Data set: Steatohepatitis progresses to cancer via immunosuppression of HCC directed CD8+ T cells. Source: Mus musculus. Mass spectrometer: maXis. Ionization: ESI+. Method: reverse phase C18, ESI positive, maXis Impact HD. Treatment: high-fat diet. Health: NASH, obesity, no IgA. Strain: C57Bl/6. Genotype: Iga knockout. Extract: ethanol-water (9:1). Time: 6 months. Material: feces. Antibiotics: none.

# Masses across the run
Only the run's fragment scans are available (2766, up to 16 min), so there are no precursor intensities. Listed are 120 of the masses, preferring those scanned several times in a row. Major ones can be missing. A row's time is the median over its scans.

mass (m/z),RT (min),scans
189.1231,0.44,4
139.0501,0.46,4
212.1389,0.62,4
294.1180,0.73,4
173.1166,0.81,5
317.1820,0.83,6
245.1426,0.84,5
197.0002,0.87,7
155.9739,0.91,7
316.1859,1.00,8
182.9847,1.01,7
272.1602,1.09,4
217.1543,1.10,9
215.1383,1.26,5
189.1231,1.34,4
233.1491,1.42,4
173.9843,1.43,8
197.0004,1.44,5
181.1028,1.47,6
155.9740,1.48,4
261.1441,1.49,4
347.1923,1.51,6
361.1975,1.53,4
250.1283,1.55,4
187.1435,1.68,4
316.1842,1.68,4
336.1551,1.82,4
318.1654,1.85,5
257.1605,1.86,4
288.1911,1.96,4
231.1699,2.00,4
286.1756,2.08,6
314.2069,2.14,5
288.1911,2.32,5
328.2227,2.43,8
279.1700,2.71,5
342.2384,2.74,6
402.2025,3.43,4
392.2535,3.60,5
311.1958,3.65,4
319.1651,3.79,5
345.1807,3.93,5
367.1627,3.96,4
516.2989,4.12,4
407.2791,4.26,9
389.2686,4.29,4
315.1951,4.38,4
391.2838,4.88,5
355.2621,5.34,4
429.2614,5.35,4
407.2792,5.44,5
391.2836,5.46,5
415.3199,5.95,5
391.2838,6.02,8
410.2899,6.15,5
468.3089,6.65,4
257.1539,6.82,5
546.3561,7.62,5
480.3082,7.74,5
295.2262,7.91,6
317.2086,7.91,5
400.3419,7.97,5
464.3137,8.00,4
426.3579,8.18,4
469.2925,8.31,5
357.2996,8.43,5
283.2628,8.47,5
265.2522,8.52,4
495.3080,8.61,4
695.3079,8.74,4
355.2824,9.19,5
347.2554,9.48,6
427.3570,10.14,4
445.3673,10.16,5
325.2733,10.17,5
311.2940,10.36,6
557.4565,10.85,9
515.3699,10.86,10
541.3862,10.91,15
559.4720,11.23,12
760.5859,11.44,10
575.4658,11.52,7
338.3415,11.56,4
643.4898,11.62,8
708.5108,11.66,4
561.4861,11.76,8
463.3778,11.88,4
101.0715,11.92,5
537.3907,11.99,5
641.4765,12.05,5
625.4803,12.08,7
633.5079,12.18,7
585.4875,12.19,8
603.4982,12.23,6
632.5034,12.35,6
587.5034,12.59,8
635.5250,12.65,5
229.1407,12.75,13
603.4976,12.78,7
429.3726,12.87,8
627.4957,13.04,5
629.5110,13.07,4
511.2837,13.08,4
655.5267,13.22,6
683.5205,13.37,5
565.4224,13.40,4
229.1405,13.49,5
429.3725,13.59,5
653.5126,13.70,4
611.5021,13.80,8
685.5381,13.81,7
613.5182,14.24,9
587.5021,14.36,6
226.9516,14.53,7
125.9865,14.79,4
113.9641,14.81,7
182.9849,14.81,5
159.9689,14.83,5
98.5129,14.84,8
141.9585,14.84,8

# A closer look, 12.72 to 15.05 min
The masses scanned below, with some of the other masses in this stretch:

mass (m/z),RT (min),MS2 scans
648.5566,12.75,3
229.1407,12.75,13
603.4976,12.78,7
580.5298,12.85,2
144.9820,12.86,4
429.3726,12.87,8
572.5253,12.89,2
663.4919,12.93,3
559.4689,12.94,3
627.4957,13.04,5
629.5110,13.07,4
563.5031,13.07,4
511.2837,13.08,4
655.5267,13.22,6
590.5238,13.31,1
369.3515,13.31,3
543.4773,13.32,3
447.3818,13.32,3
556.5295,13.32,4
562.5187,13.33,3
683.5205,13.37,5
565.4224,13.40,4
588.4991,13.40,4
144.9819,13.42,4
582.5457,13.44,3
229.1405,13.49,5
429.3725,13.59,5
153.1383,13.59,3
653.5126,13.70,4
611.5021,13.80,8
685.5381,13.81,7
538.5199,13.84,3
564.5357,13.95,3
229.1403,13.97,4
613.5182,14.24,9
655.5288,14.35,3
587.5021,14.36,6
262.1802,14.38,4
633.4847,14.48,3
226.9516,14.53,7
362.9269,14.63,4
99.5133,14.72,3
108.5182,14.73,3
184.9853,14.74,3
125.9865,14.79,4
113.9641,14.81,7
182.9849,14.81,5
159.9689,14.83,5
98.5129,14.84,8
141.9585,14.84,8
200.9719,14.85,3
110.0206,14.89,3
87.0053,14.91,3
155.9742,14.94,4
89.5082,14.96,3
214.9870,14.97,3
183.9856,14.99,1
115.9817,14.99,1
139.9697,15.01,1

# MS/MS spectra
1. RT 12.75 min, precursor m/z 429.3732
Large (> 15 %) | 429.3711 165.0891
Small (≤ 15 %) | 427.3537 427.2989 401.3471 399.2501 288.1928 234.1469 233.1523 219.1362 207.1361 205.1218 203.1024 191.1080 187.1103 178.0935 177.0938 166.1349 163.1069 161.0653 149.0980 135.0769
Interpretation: Ion formula C29H49O2+; adduct and structure open.

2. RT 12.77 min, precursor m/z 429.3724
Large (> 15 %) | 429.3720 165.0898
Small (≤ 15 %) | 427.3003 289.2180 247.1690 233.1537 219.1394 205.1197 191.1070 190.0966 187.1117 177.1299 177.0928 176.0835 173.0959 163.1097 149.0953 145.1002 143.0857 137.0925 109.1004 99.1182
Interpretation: Ion formula C29H49O2+; adduct and structure open. This scan alone may not settle the call.

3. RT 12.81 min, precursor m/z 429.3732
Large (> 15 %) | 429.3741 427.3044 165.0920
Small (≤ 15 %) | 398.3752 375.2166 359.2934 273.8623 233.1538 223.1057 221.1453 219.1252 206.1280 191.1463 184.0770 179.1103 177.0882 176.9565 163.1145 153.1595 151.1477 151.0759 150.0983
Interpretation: Ion formula C29H49O2+; adduct and structure open. This scan alone may not settle the call.

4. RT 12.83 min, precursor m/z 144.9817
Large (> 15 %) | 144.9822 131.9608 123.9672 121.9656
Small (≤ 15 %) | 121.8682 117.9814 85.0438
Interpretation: Likely inorganic or metal-containing ion. Confidence 0.80.

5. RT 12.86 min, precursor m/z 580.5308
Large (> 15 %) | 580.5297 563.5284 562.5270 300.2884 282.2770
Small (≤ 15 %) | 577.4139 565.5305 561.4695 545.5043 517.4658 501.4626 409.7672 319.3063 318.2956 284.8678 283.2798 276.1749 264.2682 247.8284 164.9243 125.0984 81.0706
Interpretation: Tentative composition C36H70NO4+.

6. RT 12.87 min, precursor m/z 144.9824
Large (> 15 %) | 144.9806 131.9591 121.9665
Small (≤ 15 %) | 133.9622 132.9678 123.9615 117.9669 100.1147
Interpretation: Likely inorganic or metal-containing ion. Confidence 0.80.

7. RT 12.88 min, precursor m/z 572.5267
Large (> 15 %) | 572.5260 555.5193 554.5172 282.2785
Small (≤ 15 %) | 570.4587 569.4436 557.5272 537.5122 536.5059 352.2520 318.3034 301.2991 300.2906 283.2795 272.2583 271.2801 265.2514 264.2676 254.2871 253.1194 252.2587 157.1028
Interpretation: Ion formula C34H70NO5+; adduct and structure open. This scan alone may not settle the call. Confidence 0.94.
Annotated peaks: m/z 572.5260 C34H70NO5+ (precursor) | m/z 536.5059 C34H66NO3+ (2 H2O lost) | m/z 300.2906 C18H38NO2+ | m/z 282.2785 C18H36NO+ | m/z 272.2583 C16H34NO2+ | m/z 265.2514 C18H33O+ | m/z 264.2676 C18H34N+

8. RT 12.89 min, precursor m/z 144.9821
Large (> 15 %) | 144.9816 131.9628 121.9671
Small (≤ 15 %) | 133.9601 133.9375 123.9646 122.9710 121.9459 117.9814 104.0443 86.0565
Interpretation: Likely inorganic or metal-containing ion. Confidence 0.80.

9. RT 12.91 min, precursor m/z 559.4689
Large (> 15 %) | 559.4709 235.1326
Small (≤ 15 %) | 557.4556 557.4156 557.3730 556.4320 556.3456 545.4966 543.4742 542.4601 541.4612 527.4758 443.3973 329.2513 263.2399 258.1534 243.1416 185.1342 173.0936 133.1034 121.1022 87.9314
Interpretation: Tentative composition C36H63O4+. This scan alone may not settle the call.

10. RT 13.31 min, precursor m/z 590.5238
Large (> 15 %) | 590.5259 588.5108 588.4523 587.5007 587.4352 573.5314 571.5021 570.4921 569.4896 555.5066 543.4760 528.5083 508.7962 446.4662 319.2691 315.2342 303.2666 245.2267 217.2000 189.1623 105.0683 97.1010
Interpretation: Fragments with one fitting formula: 97.1010 C7H13+. No formula scored well. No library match.

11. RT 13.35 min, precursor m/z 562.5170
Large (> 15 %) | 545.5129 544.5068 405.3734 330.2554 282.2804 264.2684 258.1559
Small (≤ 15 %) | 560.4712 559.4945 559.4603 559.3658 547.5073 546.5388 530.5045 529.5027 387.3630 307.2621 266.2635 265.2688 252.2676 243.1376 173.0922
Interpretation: ceramide; Cer 18:1;O2/18:2; C36H67NO3; [M+H]+.
Annotated peaks: m/z 544.5068 C36H66NO2+ (H2O lost) | m/z 405.3734 C27H49O2+ (C9H19NO lost) | m/z 387.3630 C27H47O+ (C9H21NO2 lost) | m/z 307.2621 C20H35O2+ | m/z 282.2804 C18H36NO+ | m/z 264.2684 C18H34N+ | m/z 252.2676 C17H34N+

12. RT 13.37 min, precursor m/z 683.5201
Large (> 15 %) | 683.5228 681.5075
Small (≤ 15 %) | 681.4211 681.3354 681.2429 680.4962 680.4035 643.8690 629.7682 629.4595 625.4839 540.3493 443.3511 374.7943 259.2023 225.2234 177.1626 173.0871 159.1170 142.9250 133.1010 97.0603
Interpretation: Tentative composition C43H71O6+. This scan alone may not settle the call.

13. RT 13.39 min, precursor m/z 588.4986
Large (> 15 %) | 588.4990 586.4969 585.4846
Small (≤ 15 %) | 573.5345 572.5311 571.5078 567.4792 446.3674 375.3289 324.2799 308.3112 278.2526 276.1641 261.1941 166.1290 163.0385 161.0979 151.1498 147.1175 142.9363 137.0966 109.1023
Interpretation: Tentative composition C35H67NNaO4+. This ion alone may not settle the call.

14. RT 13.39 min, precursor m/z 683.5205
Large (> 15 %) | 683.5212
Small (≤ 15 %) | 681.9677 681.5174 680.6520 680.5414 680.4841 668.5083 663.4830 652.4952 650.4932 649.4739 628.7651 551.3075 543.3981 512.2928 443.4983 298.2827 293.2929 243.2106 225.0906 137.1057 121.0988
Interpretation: Tentative composition C43H71O6+. This scan alone may not settle the call.

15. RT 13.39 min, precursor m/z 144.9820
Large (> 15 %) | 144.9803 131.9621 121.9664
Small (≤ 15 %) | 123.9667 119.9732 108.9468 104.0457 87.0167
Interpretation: Likely inorganic or metal-containing ion. Confidence 0.80.

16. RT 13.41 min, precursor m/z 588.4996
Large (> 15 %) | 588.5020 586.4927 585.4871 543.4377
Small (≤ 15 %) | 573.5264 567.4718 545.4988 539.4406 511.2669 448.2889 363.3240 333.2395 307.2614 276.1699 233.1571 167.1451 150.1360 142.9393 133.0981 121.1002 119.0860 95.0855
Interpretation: Fragments with one fitting formula: 119.0860 C9H11+, 95.0855 C7H11+. No formula scored well. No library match.

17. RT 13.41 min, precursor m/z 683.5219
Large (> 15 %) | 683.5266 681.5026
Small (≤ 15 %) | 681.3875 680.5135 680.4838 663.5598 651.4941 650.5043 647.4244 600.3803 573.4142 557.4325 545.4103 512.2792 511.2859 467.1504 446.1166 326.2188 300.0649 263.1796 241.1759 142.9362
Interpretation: Tentative composition C43H71O6+. This scan alone may not settle the call.

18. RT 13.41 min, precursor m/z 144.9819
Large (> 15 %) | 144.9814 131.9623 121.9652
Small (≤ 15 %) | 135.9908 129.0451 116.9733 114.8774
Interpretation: Likely inorganic or metal-containing ion. Confidence 0.80.

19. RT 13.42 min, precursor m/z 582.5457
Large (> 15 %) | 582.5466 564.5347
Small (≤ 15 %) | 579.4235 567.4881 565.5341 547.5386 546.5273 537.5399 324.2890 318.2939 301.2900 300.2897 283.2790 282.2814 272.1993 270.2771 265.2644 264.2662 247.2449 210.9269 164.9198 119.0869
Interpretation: C36H72NO4+; most likely C36H71NO4 as [M+H]+. No structure assigned.

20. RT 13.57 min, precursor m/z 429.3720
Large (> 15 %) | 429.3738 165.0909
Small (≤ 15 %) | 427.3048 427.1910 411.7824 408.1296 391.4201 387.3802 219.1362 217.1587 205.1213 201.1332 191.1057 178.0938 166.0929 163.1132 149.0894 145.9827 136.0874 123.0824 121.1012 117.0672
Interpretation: Ion formula C29H49O2+; adduct and structure open. Confidence 0.99.
Annotated peaks: m/z 429.3738 C29H49O2+ (precursor) | m/z 217.1587 C15H21O+ | m/z 205.1213 C13H17O2+ | m/z 191.1057 C12H15O2+ | m/z 165.0909 C10H13O2+ | m/z 121.1012 C9H13+

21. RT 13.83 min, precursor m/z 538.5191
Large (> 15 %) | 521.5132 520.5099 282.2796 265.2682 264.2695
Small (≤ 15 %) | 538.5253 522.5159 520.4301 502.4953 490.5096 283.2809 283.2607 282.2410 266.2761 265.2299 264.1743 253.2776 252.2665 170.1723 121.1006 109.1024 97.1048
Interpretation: [M+H]+ of Cer 18:1;O2/16:0, C34H67NO3 (rule-based lipid annotation).
Annotated peaks: m/z 538.5253 C34H68NO3+ (precursor) | m/z 520.5099 C34H66NO2+ (H2O lost) | m/z 282.2796 C18H36NO+ | m/z 264.2695 C18H34N+

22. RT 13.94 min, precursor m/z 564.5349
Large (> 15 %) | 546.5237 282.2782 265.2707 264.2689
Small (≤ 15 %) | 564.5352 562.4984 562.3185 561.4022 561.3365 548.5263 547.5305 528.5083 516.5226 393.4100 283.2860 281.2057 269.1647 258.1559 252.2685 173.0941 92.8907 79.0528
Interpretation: Cer 18:1;O2/18:1, C36H69NO3, [M+H]+; ceramide by its class-specific fragments.
Annotated peaks: m/z 564.5352 C36H70NO3+ (precursor) | m/z 546.5237 C36H68NO2+ (H2O lost) | m/z 282.2782 C18H36NO+ | m/z 264.2689 C18H34N+ | m/z 252.2685 C17H34N+

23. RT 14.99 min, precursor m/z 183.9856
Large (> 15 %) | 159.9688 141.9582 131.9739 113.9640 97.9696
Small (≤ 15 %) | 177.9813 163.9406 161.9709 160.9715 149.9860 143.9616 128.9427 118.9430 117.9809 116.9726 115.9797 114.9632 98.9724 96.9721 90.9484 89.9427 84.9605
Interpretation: Likely inorganic or metal-containing ion. Confidence 0.80.

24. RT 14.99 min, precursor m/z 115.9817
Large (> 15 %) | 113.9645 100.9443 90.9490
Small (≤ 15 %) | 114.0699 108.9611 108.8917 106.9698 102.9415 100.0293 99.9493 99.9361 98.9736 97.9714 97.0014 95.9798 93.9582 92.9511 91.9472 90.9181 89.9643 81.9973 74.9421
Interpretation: Likely inorganic or metal-containing ion. Confidence 0.80.

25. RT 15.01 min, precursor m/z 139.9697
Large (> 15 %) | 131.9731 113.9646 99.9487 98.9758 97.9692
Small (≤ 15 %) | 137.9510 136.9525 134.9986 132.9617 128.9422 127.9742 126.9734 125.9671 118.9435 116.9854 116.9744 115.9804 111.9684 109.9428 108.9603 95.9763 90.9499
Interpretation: Likely inorganic or metal-containing ion. Confidence 0.80.

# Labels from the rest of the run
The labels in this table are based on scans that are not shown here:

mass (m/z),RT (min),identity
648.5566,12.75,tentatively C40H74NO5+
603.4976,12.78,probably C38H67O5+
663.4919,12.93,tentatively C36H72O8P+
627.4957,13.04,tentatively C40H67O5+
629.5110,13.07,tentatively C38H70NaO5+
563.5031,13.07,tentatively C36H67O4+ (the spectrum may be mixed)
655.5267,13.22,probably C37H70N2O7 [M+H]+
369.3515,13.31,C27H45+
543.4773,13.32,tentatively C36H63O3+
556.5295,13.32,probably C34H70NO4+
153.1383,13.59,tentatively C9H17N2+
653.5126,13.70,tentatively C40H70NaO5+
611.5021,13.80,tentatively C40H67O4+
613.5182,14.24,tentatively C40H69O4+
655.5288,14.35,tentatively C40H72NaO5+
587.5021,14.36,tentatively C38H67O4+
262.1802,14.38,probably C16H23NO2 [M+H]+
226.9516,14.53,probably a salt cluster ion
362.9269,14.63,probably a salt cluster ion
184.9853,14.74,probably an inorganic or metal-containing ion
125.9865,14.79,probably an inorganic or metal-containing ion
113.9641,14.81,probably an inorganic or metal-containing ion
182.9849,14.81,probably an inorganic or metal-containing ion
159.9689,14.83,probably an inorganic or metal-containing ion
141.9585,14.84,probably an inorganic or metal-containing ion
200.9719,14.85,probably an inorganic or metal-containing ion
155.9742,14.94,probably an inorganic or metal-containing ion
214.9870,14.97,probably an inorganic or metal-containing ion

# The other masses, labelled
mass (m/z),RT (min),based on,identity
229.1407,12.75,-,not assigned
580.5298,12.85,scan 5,tentatively C36H70NO4+
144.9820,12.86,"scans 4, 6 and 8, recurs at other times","probably an inorganic or metal-containing ion (perhaps background, or a peak's tail)"
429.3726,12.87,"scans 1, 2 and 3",probably C29H49O2+
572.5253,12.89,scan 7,probably C34H70NO5+
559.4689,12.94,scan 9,tentatively C36H63O4+
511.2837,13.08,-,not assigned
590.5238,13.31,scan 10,not assigned
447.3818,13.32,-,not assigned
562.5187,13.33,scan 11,"Cer 18:1;O2/18:2, C36H67NO3 [M+H]+"
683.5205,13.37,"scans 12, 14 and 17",tentatively C43H71O6+
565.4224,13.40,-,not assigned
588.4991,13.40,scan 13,tentatively C35H67NNaO4+
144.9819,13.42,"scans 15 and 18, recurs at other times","probably an inorganic or metal-containing ion (perhaps background, or a peak's tail)"
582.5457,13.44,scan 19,probably C36H71NO4 [M+H]+
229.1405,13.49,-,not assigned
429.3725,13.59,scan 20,C29H49O2+
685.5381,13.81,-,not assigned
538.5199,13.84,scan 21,"Cer 18:1;O2/16:0, C34H67NO3 [M+H]+"
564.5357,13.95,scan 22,"Cer 18:1;O2/18:1, C36H69NO3 [M+H]+"
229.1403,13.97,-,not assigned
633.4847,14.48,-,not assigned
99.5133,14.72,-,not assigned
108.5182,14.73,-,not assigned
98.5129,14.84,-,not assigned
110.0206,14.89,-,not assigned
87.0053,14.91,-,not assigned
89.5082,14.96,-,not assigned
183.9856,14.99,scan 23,probably an inorganic or metal-containing ion
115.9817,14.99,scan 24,probably an inorganic or metal-containing ion
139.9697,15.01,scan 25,probably an inorganic or metal-containing ion